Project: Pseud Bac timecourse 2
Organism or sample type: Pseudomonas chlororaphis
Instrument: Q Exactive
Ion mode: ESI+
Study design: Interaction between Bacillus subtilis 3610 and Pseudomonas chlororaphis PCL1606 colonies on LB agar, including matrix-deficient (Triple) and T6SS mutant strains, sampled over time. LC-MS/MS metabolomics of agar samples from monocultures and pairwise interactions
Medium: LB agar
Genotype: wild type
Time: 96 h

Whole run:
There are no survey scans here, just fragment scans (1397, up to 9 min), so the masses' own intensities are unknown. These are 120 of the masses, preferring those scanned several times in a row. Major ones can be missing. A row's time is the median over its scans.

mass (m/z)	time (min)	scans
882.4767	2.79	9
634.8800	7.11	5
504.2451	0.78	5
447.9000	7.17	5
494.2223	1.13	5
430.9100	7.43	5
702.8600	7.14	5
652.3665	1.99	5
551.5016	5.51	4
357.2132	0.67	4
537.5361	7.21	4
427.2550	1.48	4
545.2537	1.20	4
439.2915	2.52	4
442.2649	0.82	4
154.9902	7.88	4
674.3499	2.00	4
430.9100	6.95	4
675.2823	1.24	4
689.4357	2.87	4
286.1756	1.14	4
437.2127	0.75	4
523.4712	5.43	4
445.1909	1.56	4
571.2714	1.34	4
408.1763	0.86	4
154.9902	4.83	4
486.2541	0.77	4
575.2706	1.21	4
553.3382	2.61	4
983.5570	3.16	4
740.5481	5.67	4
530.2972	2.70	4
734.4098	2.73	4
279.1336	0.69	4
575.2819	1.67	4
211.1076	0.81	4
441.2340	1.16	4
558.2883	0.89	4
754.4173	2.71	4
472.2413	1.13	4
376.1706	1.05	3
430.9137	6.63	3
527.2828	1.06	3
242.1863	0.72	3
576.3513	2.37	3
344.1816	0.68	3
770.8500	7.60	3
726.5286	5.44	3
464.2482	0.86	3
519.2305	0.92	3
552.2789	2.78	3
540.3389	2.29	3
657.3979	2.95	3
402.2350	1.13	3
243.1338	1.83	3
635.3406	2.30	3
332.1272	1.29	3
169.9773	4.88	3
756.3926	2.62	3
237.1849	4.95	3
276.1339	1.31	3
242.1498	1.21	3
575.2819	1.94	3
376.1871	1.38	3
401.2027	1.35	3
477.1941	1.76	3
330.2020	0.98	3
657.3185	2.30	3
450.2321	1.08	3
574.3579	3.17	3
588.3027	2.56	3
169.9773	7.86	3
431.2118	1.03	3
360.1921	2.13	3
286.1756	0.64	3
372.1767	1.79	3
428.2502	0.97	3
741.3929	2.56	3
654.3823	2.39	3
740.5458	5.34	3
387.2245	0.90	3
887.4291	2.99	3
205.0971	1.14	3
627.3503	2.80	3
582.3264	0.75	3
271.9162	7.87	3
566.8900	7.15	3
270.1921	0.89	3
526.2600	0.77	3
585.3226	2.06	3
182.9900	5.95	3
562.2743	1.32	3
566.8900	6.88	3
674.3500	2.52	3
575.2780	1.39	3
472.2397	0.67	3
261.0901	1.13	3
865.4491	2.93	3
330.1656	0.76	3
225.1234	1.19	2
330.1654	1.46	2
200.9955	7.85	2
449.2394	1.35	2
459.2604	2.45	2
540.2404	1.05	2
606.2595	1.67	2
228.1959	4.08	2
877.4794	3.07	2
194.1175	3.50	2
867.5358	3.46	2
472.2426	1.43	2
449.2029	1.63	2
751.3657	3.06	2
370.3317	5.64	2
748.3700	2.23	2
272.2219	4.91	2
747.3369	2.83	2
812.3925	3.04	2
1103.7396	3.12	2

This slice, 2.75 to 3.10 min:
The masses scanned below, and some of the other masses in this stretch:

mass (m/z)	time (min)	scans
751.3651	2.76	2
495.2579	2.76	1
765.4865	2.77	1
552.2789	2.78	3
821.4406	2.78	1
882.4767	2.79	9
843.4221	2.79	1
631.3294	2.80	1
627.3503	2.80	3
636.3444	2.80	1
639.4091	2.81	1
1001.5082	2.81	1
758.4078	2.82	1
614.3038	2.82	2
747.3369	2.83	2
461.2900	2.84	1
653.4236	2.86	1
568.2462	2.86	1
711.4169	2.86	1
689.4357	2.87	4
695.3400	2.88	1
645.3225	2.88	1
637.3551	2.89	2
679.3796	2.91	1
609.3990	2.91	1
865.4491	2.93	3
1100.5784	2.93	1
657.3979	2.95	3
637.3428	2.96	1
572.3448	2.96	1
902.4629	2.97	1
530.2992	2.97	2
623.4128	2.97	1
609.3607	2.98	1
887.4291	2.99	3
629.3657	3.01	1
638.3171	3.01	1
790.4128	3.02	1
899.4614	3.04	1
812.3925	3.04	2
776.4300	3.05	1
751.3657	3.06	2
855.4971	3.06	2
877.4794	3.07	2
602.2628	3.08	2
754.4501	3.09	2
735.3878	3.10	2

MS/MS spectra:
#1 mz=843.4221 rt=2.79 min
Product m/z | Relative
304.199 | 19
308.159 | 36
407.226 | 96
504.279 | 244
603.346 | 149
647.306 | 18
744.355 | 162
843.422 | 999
Best ion formula, uncertain: C38H60N8NaO12+.
Ranked candidates for C38H60N8O12 [M+Na]+: CC(C)CC(NC(=O)C(NC(=O)C1CCCN1C(=O)C(CCC(=O)O)NC(=O)C1CCC(=O)N1)C(C)C)C(=O)NCC(=O)N1CCCC1C(=O)NC(C(=O)O)C(C)C (in silico): 0.10 | not listed: 0.90

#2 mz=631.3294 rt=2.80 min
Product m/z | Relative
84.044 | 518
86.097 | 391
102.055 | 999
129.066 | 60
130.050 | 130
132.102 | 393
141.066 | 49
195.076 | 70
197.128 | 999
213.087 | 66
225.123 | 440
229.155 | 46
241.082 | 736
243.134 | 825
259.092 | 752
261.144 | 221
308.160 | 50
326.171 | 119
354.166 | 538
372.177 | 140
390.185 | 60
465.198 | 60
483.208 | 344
C27H47N6O11+; most likely C27H43N5O11 as [M+NH4]+. No structure assigned. Likely class: Polypeptides.
Fragment ions: 84.044 C4H6NO+ | 86.097 C5H12N+ | 102.055 C4H8NO2+ | 129.066 C5H9N2O2+ | 130.050 C5H8NO3+ | 132.102 C6H14NO2+ | 141.066 C6H9N2O2+ | 195.076 C9H11N2O3+ | 197.128 C10H17N2O2+ | 213.087 C9H13N2O4+ | 225.123 C11H17N2O3+ | 229.155 C11H21N2O3+ | 241.082 C10H13N2O5+ | 243.134 C11H19N2O4+ | 259.092 C10H15N2O6+ | 261.144 C11H21N2O5+ | 308.160 C15H22N3O4+ | 326.171 C15H24N3O5+ | 354.166 C16H24N3O6+ | 372.177 C16H26N3O7+ | 483.208 C21H31N4O9+

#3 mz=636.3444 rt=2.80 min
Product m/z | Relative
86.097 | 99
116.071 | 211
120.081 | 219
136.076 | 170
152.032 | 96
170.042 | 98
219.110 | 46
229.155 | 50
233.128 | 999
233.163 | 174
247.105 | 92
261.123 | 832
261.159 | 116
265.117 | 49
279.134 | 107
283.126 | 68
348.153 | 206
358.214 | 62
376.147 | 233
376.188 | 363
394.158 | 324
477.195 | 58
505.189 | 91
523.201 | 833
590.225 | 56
Small ions: 136.076 C8H10NO+, 120.081 C8H10N+, 116.071 C5H10NO2+, 86.097 C5H12N+. Possible markers: 136.076 (tyrosine immonium), 120.081 (phenylalanine immonium).

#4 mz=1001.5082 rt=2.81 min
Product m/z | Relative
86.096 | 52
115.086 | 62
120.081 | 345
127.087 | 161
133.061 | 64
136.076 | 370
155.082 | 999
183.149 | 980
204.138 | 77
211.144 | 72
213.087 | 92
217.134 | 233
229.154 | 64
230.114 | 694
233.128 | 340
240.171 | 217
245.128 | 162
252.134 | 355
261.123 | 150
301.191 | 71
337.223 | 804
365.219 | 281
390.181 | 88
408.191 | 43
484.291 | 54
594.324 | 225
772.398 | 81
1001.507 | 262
Tentatively CCC(C)C(NC(=O)C1CCCN1C(=O)CNC(=O)C1CCCN1C(=O)C(Cc1ccccc1)NC(=O)C1CCCN1C(=O)C(N)Cc1ccc(O)cc1)C(=O)N1CCCC1C(=O)NC(CC(N)=O)C(=O)O or a related isomer (C50H68N10O12, [M+H]+).
Fragment ions: 86.096 C5H12N+ | 115.086 C5H11N2O+ | 120.081 C8H10N+ | 127.087 C6H11N2O+ | 133.061 C4H9N2O3+ | 136.076 C8H10NO+ | 155.082 C7H11N2O2+ | 183.149 C10H19N2O+ | 204.138 C13H18NO+ | 211.144 C11H19N2O2+ | 213.087 C9H13N2O4+ | 217.134 C13H17N2O+ | 230.114 C9H16N3O4+ | 233.128 C13H17N2O2+ | 240.171 C12H22N3O2+ | 245.128 C14H17N2O2+ | 252.134 C12H18N3O3+ | 261.123 C14H17N2O3+ | 301.191 C18H25N2O2+ | 390.181 C23H24N3O3+ | 1001.507 C50H69N10O12+ (precursor)
Ranked candidates for C50H68N10O12 [M+H]+: CCC(C)C(NC(=O)C1CCCN1C(=O)CNC(=O)C1CCCN1C(=O)C(Cc1ccccc1)NC(=O)C1CCCN1C(=O)C(N)Cc1ccc(O)cc1)C(=O)N1CCCC1C(=O)NC(CC(N)=O)C(=O)O: 0.39 | not listed: 0.61

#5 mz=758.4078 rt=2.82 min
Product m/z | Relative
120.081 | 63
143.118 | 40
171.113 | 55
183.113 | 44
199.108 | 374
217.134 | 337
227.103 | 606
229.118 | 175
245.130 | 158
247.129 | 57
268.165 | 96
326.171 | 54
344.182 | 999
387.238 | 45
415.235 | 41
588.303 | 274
C37H56N7O10+; most likely C37H55N7O10 as [M+H]+. No structure assigned. Likely class: Carboxylic acids and derivatives.
Fragment ions: 120.081 C8H10N+ | 143.118 C7H15N2O+ | 171.113 C8H15N2O2+ | 183.113 C9H15N2O2+ | 199.108 C9H15N2O3+ | 217.134 C13H17N2O+ | 227.103 C10H15N2O4+ | 229.118 C10H17N2O4+ | 247.129 C10H19N2O5+ | 268.165 C13H22N3O3+ | 415.235 C22H31N4O4+ | 588.303 C29H42N5O8+
Ranked candidates for C37H55N7O10 [M+H]+: CC(NC(=O)C(N)C(C)C)C(=O)N1CCCC1C(=O)NC(Cc1ccccc1)C(=O)N1CCCC1C(=O)NC(CCC(=O)O)C(=O)NC(C(=O)O)C(C)C (in silico): 0.22 | not listed: 0.78

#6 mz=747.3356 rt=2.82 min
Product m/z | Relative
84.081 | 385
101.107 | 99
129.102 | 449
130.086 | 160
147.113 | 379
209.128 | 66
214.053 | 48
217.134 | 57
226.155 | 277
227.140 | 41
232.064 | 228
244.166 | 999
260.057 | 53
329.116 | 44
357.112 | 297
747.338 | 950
Small ions: 147.113 C6H15N2O2+, 130.086 C6H12NO2+, 129.102 C6H13N2O+, 101.107 C5H13N2+, 84.081 C5H10N+. Possible markers: 84.081 (lysine or pipecolate immonium).

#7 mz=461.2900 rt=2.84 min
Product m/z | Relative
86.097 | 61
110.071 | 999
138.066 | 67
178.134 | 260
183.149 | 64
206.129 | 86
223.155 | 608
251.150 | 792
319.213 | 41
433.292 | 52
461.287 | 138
Small ions: 138.066 C6H8N3O+, 110.071 C5H8N3+, 86.097 C5H12N+. Possible markers: 110.071 (histidine immonium).

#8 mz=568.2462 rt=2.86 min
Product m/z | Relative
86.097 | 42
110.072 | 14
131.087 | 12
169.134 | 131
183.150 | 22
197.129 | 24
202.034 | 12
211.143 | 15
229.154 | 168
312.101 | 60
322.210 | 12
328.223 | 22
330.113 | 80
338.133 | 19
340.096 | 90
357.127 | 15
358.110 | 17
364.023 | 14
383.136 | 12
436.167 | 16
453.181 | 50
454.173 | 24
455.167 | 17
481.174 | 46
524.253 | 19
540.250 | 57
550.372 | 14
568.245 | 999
Precursor loses CO to 540.250. Small ions: 169.134 C9H17N2O+, 86.097 C5H12N+. Possible markers: 86.097 (leucine or isoleucine immonium).

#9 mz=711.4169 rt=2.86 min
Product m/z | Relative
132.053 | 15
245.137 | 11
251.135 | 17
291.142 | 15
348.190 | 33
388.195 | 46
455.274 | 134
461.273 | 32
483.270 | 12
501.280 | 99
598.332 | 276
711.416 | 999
C34H56N8NaO7+; most likely C34H56N8O7 as [M+Na]+. No structure assigned.
Fragment ions: 132.053 C5H7N3Na+ | 711.416 C34H56N8NaO7+ (precursor)
Ranked candidates for C34H56N8O7 [M+Na]+: CC(C)CC(NC(=O)C1CCCN1C(=O)C(CC(C)C)NC(=O)C1CCCN1C(=O)C(CC(C)C)NC(=O)C(N)Cc1cnc[nH]1)C(=O)O: 0.27 | not listed: 0.73

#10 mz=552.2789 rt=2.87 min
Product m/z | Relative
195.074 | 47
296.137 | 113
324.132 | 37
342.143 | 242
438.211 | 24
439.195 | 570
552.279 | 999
Tentatively CC(C)CC(NC(=O)C1CCCN1C(=O)C(Cc1ccccc1)NC(=O)C1CCCN1C(=O)CN)C(=O)O or a related isomer (C27H39N5O6, [M+Na]+). Likely class: Polypeptides.
Fragment ions: 195.074 C7H12N2NaO3+ | 324.132 C16H19N3NaO3+ | 342.143 C16H21N3NaO4+ | 438.211 C21H29N5NaO4+ | 439.195 C21H28N4NaO5+ | 552.279 C27H39N5NaO6+ (precursor)

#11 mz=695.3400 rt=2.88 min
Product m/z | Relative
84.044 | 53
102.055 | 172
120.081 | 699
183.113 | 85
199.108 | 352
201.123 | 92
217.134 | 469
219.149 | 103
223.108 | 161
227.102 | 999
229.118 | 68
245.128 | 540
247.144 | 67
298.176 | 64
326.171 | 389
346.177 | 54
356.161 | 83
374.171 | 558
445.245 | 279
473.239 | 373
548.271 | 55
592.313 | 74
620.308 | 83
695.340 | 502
C35H47N6O9+; most likely C35H46N6O9 as [M+H]+. No structure assigned. Likely class: Polypeptides. This scan alone may not settle the call.
Fragment ions: 84.044 C4H6NO+ | 102.055 C4H8NO2+ | 120.081 C8H10N+ | 183.113 C9H15N2O2+ | 199.108 C9H15N2O3+ | 201.123 C9H17N2O3+ | 217.134 C13H17N2O+ | 219.149 C13H19N2O+ | 223.108 C11H15N2O3+ | 227.102 C10H15N2O4+ | 229.118 C10H17N2O4+ | 245.128 C14H17N2O2+ | 247.144 C14H19N2O2+ | 298.176 C14H24N3O4+ | 326.171 C15H24N3O5+ | 346.177 C18H24N3O4+ | 356.161 C19H22N3O4+ | 374.171 C19H24N3O5+ | 473.239 C24H33N4O6+ | 548.271 C26H38N5O8+ | 592.313 C32H42N5O6+ | 620.308 C33H42N5O7+ loss of C2H5NO2 | 695.340 C35H47N6O9+ (precursor)
Ranked candidates for C35H46N6O9 [M+H]+: CC(C)C(NC(=O)C(CCC(=O)O)NC(=O)C1CCCN1C(=O)C(N)Cc1ccccc1)C(=O)NC(Cc1ccccc1)C(=O)NCC(=O)O (in silico): 0.17 | not listed: 0.83

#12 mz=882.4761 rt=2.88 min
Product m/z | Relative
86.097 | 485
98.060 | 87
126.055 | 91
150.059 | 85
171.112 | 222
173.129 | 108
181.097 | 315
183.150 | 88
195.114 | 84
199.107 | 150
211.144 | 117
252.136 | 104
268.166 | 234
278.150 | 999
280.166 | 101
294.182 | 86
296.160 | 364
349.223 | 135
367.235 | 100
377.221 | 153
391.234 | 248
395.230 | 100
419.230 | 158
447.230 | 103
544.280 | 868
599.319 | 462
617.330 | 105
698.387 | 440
Small ions: 173.129 C8H17N2O2+, 126.055 C6H8NO2+, 98.060 C5H8NO+, 86.097 C5H12N+. Possible markers: 86.097 (leucine or isoleucine immonium).

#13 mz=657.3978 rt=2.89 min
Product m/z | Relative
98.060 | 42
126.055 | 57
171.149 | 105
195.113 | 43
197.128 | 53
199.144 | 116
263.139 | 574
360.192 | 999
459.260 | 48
Likely CC(C)C(N)C(=O)NC(C(=O)NC(C(=O)N1CCCC1C(=O)N1CCCC1C(=O)NC(Cc1ccccc1)C(=O)O)C(C)C)C(C)C or a close isomer (C34H52N6O7, [M+H]+). Likely class: Polypeptides.
Fragment ions: 98.060 C5H8NO+ | 126.055 C6H8NO2+ | 171.149 C9H19N2O+ | 195.113 C10H15N2O2+ | 197.128 C10H17N2O2+ | 199.144 C10H19N2O2+ | 263.139 C14H19N2O3+ | 360.192 C19H26N3O4+ | 459.260 C24H35N4O5+

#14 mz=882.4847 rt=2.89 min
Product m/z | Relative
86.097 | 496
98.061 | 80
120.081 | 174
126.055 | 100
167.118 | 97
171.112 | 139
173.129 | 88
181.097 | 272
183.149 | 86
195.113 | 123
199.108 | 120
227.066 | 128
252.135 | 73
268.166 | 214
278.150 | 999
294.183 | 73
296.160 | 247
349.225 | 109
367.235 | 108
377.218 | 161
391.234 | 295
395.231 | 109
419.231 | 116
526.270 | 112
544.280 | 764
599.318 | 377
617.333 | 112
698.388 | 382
Small ions: 167.118 C9H15N2O+, 126.055 C6H8NO2+, 120.081 C8H10N+, 98.061 C5H8NO+, 86.097 C5H12N+. Possible markers: 120.081 (phenylalanine immonium), 86.097 (leucine or isoleucine immonium).

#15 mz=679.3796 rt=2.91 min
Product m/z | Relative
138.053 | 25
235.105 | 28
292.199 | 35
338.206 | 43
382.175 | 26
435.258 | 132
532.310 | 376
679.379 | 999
Elutes with scan 13, and the two masses fit one molecule, C34H52N6O7, as [M+H]+ there and [M+Na]+ here. Likely CC(C)C(N)C(=O)NC(C(=O)NC(C(=O)N1CCCC1C(=O)N1CCCC1C(=O)NC(Cc1ccccc1)C(=O)O)C(C)C)C(C)C or a close isomer (C34H52N6O7, [M+Na]+). Likely class: Polypeptides.
Fragment ions: 138.053 C5H9NNaO2+ | 532.310 C25H43N5NaO6+ | 679.379 C34H52N6NaO7+ (precursor)

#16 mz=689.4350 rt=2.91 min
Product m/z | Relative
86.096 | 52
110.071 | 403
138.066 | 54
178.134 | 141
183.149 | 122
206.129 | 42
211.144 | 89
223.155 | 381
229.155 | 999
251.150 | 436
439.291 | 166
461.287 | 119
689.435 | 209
Elutes with scan 9, and together they fit one molecule, C34H56N8O7, as [M+Na]+ there and [M+H]+ here. Tentatively CC(C)CC(NC(=O)C1CCCN1C(=O)C(CC(C)C)NC(=O)C1CCCN1C(=O)C(CC(C)C)NC(=O)C(N)Cc1cnc[nH]1)C(=O)O or a related isomer (C34H56N8O7, [M+H]+).
Fragment ions: 86.096 C5H12N+ | 110.071 C5H8N3+ | 138.066 C6H8N3O+ | 178.134 C10H16N3+ | 183.149 C10H19N2O+ | 206.129 C11H16N3O+ | 211.144 C11H19N2O2+ | 223.155 C11H19N4O+ | 229.155 C11H21N2O3+ | 461.287 C23H37N6O4+ | 689.435 C34H57N8O7+ (precursor)
Ranked candidates for C34H56N8O7 [M+H]+: CC(C)CC(NC(=O)C1CCCN1C(=O)C(CC(C)C)NC(=O)C1CCCN1C(=O)C(CC(C)C)NC(=O)C(N)Cc1cnc[nH]1)C(=O)O: 0.31 | CC(C)CC(N)C(=O)NC(Cc1cnc[nH]1)C(=O)NC(CC(C)C)C(=O)N1CCCC1C(=O)NC(CC(C)C)C(=O)N1CCCC1C(=O)O: 0.04 | not listed: 0.65

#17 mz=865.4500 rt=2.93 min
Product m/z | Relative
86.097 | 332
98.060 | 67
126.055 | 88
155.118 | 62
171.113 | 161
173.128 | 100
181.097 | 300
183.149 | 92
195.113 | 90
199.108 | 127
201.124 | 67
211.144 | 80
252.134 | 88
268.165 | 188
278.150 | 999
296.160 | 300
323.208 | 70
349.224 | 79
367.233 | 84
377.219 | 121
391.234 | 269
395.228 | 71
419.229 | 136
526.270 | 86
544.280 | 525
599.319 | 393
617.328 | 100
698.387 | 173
Small ions: 173.128 C8H17N2O2+, 171.113 C8H15N2O2+, 155.118 C8H15N2O+, 126.055 C6H8NO2+, 98.060 C5H8NO+, 86.097 C5H12N+. Possible markers: 86.097 (leucine or isoleucine immonium).

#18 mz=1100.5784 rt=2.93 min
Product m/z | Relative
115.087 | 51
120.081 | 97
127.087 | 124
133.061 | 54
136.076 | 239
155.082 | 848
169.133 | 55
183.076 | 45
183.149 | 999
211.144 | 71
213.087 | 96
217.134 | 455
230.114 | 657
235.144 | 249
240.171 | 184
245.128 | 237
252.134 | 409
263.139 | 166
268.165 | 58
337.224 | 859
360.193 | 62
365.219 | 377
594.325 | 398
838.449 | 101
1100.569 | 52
Tentatively CCC(C)C(NC(=O)C1CCCN1C(=O)CNC(=O)C1CCCN1C(=O)C(Cc1ccccc1)NC(=O)C1CCCN1C(=O)C(Cc1ccc(O)cc1)NC(=O)C(N)C(C)C)C(=O)N1CCCC1C(=O)NC(CC(N)=O)C(=O)O or a related isomer (C55H77N11O13, [M+H]+). Likely class: Carboxylic acids and derivatives.
Fragment ions: 115.087 C5H11N2O+ | 120.081 C8H10N+ | 127.087 C6H11N2O+ | 133.061 C4H9N2O3+ | 136.076 C8H10NO+ | 155.082 C7H11N2O2+ | 169.133 C9H17N2O+ | 183.076 C8H11N2O3+ | 183.149 C10H19N2O+ | 211.144 C11H19N2O2+ | 213.087 C9H13N2O4+ | 217.134 C13H17N2O+ | 230.114 C9H16N3O4+ | 235.144 C13H19N2O2+ | 240.171 C12H22N3O2+ | 245.128 C14H17N2O2+ | 252.134 C12H18N3O3+ | 263.139 C14H19N2O3+ | 268.165 C13H22N3O3+ | 1100.569 C55H78N11O13+ (precursor)
Ranked candidates for C55H77N11O13 [M+H]+: CCC(C)C(NC(=O)C1CCCN1C(=O)CNC(=O)C1CCCN1C(=O)C(Cc1ccccc1)NC(=O)C1CCCN1C(=O)C(Cc1ccc(O)cc1)NC(=O)C(N)C(C)C)C(=O)N1CCCC1C(=O)NC(CC(N)=O)C(=O)O: 0.20 | not listed: 0.80

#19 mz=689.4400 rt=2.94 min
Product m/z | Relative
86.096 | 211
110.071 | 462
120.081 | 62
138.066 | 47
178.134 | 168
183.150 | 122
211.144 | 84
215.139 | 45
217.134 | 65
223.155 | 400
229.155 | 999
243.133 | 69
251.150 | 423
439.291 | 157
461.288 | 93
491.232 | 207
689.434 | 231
Elutes with scan 9, and together they fit one molecule, C34H56N8O7, as [M+Na]+ there and [M+H]+ here. Going by this scan only: Small ions: 120.081 C8H10N+, 110.071 C5H8N3+, 86.096 C5H12N+. Possible markers: 110.071 (histidine immonium), 86.096 (leucine or isoleucine immonium).

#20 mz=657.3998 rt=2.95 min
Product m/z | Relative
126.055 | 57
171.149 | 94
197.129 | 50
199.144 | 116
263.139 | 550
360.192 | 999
Likely CC(C)C(N)C(=O)NC(C(=O)NC(C(=O)N1CCCC1C(=O)N1CCCC1C(=O)NC(Cc1ccccc1)C(=O)O)C(C)C)C(C)C or a close isomer (C34H52N6O7, [M+H]+). Likely class: Polypeptides.
Fragment ions: 126.055 C6H8NO2+ | 171.149 C9H19N2O+ | 197.129 C10H17N2O2+ | 199.144 C10H19N2O2+ | 263.139 C14H19N2O3+ | 360.192 C19H26N3O4+

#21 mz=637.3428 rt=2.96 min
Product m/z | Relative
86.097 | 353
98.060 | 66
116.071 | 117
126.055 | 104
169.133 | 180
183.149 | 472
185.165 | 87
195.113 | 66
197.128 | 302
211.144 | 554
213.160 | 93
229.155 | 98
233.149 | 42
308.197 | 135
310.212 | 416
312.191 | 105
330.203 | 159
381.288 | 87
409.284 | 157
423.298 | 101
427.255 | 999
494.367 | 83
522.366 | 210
Best ion formula, uncertain: C34H46N5O7+. The selected precursor is its M+1 isotope peak.

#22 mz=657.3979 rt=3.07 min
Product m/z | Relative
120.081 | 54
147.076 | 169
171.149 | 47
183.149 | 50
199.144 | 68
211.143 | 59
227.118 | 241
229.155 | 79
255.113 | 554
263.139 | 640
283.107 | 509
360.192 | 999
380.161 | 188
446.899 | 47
Tentatively CC(C)C(N)C(=O)NC(C(=O)NC(C(=O)N1CCCC1C(=O)N1CCCC1C(=O)NC(Cc1ccccc1)C(=O)O)C(C)C)C(C)C or a related isomer (C34H52N6O7, [M+H]+). Likely class: Polypeptides. This scan alone may not settle the call.
Fragment ions: 120.081 C8H10N+ | 147.076 C5H11N2O3+ | 171.149 C9H19N2O+ | 183.149 C10H19N2O+ | 199.144 C10H19N2O2+ | 227.118 C14H15N2O+ | 229.155 C11H21N2O3+ | 255.113 C15H15N2O2+ | 263.139 C14H19N2O3+ | 360.192 C19H26N3O4+ | 380.161 C21H22N3O4+

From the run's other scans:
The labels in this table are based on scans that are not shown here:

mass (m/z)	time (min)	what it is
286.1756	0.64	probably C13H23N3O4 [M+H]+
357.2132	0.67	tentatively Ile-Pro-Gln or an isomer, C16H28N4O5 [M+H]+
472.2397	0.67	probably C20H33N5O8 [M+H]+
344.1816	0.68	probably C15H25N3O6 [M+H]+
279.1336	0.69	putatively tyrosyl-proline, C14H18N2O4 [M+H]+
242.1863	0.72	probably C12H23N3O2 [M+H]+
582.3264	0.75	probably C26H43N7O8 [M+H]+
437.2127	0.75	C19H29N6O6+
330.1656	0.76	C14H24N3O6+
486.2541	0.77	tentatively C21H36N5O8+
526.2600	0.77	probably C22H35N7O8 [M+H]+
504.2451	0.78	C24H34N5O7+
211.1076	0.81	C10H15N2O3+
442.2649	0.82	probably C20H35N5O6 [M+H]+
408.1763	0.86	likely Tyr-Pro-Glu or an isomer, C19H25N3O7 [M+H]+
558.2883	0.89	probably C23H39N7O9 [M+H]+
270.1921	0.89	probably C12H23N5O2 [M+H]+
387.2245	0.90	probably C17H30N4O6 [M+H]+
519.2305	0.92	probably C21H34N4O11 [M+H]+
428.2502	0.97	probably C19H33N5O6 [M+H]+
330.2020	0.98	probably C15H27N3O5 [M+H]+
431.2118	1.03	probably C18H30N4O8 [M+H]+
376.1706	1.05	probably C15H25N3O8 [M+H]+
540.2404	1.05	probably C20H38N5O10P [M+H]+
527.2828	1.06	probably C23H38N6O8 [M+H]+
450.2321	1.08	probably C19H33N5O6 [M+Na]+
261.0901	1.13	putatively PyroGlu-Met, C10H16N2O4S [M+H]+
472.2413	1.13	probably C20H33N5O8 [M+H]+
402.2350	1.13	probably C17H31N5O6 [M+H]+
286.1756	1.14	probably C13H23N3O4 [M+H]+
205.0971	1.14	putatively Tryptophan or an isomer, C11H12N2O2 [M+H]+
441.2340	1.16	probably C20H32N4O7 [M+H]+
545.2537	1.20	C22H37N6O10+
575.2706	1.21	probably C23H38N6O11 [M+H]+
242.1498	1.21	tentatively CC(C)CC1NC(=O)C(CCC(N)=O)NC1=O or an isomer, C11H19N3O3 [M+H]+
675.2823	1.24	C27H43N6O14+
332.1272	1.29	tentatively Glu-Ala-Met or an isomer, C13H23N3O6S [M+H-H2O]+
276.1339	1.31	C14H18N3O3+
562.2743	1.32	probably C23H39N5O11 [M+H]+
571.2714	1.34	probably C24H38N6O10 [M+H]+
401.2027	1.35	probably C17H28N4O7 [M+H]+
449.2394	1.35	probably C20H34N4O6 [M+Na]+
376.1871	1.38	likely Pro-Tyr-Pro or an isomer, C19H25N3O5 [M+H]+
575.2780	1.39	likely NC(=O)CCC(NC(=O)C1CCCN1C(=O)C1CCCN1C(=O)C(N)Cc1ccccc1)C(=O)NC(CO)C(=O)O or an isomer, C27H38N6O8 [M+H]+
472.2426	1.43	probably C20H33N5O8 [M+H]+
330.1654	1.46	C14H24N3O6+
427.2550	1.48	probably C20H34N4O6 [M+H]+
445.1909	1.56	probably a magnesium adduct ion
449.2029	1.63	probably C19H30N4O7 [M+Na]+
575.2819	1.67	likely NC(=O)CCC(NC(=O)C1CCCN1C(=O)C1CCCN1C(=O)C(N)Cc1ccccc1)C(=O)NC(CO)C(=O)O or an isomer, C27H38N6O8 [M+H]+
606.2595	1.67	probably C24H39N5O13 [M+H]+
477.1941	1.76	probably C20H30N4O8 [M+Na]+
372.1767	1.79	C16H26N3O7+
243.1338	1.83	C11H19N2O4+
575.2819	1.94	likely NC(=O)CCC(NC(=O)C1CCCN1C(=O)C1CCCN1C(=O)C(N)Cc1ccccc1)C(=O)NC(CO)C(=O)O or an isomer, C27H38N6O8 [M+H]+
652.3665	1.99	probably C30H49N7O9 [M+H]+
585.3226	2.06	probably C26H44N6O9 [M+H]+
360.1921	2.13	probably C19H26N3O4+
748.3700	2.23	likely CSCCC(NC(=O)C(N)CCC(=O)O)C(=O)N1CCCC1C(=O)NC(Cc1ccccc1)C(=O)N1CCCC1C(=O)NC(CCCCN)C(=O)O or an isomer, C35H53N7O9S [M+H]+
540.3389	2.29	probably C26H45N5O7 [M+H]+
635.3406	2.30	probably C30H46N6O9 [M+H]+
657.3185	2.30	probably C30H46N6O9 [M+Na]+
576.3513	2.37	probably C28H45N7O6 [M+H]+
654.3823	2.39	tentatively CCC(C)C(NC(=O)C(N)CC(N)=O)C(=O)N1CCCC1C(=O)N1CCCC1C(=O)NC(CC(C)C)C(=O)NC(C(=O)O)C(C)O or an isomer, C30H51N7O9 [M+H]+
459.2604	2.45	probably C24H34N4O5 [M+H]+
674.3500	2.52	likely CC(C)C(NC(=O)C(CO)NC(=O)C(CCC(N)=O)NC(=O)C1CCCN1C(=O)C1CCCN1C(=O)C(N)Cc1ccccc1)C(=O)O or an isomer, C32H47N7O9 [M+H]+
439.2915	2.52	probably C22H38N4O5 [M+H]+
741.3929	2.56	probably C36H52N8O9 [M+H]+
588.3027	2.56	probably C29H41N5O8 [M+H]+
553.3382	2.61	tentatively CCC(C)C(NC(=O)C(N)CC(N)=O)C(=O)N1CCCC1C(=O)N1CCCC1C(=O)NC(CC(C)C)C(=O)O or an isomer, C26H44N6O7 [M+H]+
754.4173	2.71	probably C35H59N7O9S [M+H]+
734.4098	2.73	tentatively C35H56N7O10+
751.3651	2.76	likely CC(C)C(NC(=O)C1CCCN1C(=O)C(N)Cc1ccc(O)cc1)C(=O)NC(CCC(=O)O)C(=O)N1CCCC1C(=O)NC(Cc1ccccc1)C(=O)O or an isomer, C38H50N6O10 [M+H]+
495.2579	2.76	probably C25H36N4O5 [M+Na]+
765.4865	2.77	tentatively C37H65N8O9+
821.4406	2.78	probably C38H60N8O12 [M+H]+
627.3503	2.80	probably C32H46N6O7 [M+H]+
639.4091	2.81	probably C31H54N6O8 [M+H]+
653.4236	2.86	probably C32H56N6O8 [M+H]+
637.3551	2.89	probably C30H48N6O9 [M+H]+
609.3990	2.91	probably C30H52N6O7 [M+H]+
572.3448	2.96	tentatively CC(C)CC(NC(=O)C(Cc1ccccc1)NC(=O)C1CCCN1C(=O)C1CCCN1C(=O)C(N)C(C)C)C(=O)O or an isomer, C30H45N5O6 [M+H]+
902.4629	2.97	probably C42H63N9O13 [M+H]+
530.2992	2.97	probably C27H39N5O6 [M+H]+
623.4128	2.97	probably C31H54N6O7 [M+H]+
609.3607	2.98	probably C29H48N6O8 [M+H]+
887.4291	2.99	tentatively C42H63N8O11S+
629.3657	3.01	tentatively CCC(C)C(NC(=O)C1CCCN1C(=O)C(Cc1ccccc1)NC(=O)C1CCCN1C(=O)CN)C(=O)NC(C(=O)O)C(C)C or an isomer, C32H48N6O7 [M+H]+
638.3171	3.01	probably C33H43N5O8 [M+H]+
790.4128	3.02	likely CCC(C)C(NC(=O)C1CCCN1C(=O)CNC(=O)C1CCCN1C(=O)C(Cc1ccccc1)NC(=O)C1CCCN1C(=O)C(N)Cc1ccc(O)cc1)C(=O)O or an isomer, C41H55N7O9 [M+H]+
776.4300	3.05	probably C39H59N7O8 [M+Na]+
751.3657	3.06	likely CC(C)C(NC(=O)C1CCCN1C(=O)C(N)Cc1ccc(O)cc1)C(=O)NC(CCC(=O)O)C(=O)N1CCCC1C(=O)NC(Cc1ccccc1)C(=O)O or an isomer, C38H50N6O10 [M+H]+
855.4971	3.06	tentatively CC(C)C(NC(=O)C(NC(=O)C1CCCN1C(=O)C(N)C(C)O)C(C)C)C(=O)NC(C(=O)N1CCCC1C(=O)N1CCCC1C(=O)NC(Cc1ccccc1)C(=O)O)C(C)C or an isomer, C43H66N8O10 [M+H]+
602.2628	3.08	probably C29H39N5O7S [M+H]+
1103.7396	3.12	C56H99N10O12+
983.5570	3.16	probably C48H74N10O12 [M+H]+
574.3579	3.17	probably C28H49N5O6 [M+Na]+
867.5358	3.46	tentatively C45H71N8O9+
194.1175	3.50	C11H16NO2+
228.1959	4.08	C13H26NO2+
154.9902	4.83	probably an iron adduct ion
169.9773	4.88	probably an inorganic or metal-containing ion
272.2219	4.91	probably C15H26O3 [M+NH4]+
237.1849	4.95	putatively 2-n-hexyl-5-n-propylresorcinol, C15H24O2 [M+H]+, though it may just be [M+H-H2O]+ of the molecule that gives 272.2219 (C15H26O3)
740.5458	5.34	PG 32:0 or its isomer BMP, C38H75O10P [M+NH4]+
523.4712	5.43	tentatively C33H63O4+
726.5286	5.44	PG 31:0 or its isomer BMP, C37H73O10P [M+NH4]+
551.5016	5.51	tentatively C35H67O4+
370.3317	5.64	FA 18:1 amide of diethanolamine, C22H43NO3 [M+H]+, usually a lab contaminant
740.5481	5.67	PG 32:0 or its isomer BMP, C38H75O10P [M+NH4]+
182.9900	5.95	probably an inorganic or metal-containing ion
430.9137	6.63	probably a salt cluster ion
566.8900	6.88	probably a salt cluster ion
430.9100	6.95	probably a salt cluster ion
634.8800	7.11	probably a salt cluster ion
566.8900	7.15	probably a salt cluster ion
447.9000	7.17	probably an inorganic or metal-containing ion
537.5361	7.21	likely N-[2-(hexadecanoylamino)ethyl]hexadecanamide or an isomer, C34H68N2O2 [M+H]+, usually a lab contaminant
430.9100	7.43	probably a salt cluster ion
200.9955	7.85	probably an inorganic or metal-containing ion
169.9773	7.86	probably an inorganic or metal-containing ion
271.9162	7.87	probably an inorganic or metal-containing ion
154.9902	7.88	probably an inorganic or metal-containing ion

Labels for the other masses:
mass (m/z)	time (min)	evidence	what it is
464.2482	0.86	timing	probably [M+Na]+ of the molecule that gives 442.2649 (C20H35N5O6)
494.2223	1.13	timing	probably [M+Na]+ of the molecule that gives 472.2413 (C20H33N5O8)
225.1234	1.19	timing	probably [M+H-NH3]+ of the molecule that gives 242.1498 (tentatively CC(C)CC1NC(=O)C(CCC(N)=O)NC1=O or an isomer)
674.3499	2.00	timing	probably [M+Na]+ of the molecule that gives 652.3665 (C30H49N7O9)
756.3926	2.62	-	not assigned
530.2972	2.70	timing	probably [M+H]+ of the molecule that gives 552.2789 (C27H39N5O6)
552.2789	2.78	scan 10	tentatively CC(C)CC(NC(=O)C1CCCN1C(=O)C(Cc1ccccc1)NC(=O)C1CCCN1C(=O)CN)C(=O)O or an isomer, C27H39N5O6 [M+Na]+
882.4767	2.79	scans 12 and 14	not assigned
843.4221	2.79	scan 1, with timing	probably [M+Na]+ of the molecule that gives 821.4406 (C38H60N8O12)
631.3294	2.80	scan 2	probably C27H43N5O11 [M+NH4]+
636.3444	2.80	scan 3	not assigned
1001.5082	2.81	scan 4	tentatively CCC(C)C(NC(=O)C1CCCN1C(=O)CNC(=O)C1CCCN1C(=O)C(Cc1ccccc1)NC(=O)C1CCCN1C(=O)C(N)Cc1ccc(O)cc1)C(=O)N1CCCC1C(=O)NC(CC(N)=O)C(=O)O or an isomer, C50H68N10O12 [M+H]+
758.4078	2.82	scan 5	probably C37H55N7O10 [M+H]+
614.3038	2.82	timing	probably [M+H]+ of the molecule that gives 631.3294 (C27H43N5O11)
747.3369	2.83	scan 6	not assigned
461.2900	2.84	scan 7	not assigned
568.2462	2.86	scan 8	not assigned
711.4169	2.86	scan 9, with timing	probably [M+Na]+ of the molecule that gives 689.4357 (C34H56N8O7)
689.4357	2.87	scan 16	tentatively CC(C)CC(NC(=O)C1CCCN1C(=O)C(CC(C)C)NC(=O)C1CCCN1C(=O)C(CC(C)C)NC(=O)C(N)Cc1cnc[nH]1)C(=O)O or an isomer, C34H56N8O7 [M+H]+
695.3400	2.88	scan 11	probably C35H46N6O9 [M+H]+
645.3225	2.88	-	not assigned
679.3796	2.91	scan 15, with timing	probably [M+Na]+ of the molecule that gives 657.3979 (C34H52N6O7)
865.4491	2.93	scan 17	not assigned
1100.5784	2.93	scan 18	tentatively CCC(C)C(NC(=O)C1CCCN1C(=O)CNC(=O)C1CCCN1C(=O)C(Cc1ccccc1)NC(=O)C1CCCN1C(=O)C(Cc1ccc(O)cc1)NC(=O)C(N)C(C)C)C(=O)N1CCCC1C(=O)NC(CC(N)=O)C(=O)O or an isomer, C55H77N11O13 [M+H]+
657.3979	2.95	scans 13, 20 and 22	likely CC(C)C(N)C(=O)NC(C(=O)NC(C(=O)N1CCCC1C(=O)N1CCCC1C(=O)NC(Cc1ccccc1)C(=O)O)C(C)C)C(C)C or an isomer, C34H52N6O7 [M+H]+
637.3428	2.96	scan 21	perhaps an isotope peak of C34H46N5O7+
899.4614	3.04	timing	probably [M+2Na-H]+ of the molecule that gives 855.4971 (C43H66N8O10)
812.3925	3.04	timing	probably [M+Na]+ of the molecule that gives 790.4128 (C41H55N7O9)
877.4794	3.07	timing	probably [M+Na]+ of the molecule that gives 855.4971 (C43H66N8O10)
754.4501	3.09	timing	probably [M+H]+ of the molecule that gives 776.4300 (C39H59N7O8)
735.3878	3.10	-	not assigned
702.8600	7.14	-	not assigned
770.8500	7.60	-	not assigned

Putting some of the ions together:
- At 0.82 min, 2 masses probably come from one molecule, C20H35N5O6: 442.2649 [M+H]+ and 464.2482 [M+Na]+.
- At 1.13 min, 2 masses probably come from one molecule, C20H33N5O8: 472.2413 [M+H]+ and 494.2223 [M+Na]+.
- At 1.21 min, 2 masses probably come from one molecule, tentatively CC(C)CC1NC(=O)C(CCC(N)=O)NC1=O or an isomer (C11H19N3O3): 242.1498 [M+H]+ and 225.1234 [M+H-NH3]+.
- At 1.99 min, 2 masses probably come from one molecule, C30H49N7O9: 652.3665 [M+H]+ and 674.3499 [M+Na]+.
- At 2.78 min, 2 masses probably come from one molecule, tentatively CC(C)CC(NC(=O)C1CCCN1C(=O)C(Cc1ccccc1)NC(=O)C1CCCN1C(=O)CN)C(=O)O or an isomer (C27H39N5O6): 552.2789 [M+Na]+ and 530.2972 [M+H]+.
- At 2.78 min, 2 masses probably come from one molecule, C38H60N8O12: 821.4406 [M+H]+ and 843.4221 [M+Na]+.
- At 2.80 min, 2 masses probably come from one molecule, C27H43N5O11: 631.3294 [M+NH4]+ and 614.3038 [M+H]+.
- At 2.87 min, 2 masses probably come from one molecule, tentatively CC(C)CC(NC(=O)C1CCCN1C(=O)C(CC(C)C)NC(=O)C1CCCN1C(=O)C(CC(C)C)NC(=O)C(N)Cc1cnc[nH]1)C(=O)O or an isomer (C34H56N8O7): 689.4357 [M+H]+ and 711.4169 [M+Na]+.
- At 2.95 min, 2 masses probably come from one molecule, likely CC(C)C(N)C(=O)NC(C(=O)NC(C(=O)N1CCCC1C(=O)N1CCCC1C(=O)NC(Cc1ccccc1)C(=O)O)C(C)C)C(C)C or an isomer (C34H52N6O7): 657.3979 [M+H]+ and 679.3796 [M+Na]+.
- At 3.02 min, 2 masses probably come from one molecule, likely CCC(C)C(NC(=O)C1CCCN1C(=O)CNC(=O)C1CCCN1C(=O)C(Cc1ccccc1)NC(=O)C1CCCN1C(=O)C(N)Cc1ccc(O)cc1)C(=O)O or an isomer (C41H55N7O9): 790.4128 [M+H]+ and 812.3925 [M+Na]+.
- At 3.05 min, 2 masses probably come from one molecule, C39H59N7O8: 776.4300 [M+Na]+ and 754.4501 [M+H]+.
- At 3.06 min, 3 masses probably come from one molecule, tentatively CC(C)C(NC(=O)C(NC(=O)C1CCCN1C(=O)C(N)C(C)O)C(C)C)C(=O)NC(C(=O)N1CCCC1C(=O)N1CCCC1C(=O)NC(Cc1ccccc1)C(=O)O)C(C)C or an isomer (C43H66N8O10): 855.4971 [M+H]+, 877.4794 [M+Na]+ and 899.4614 [M+2Na-H]+.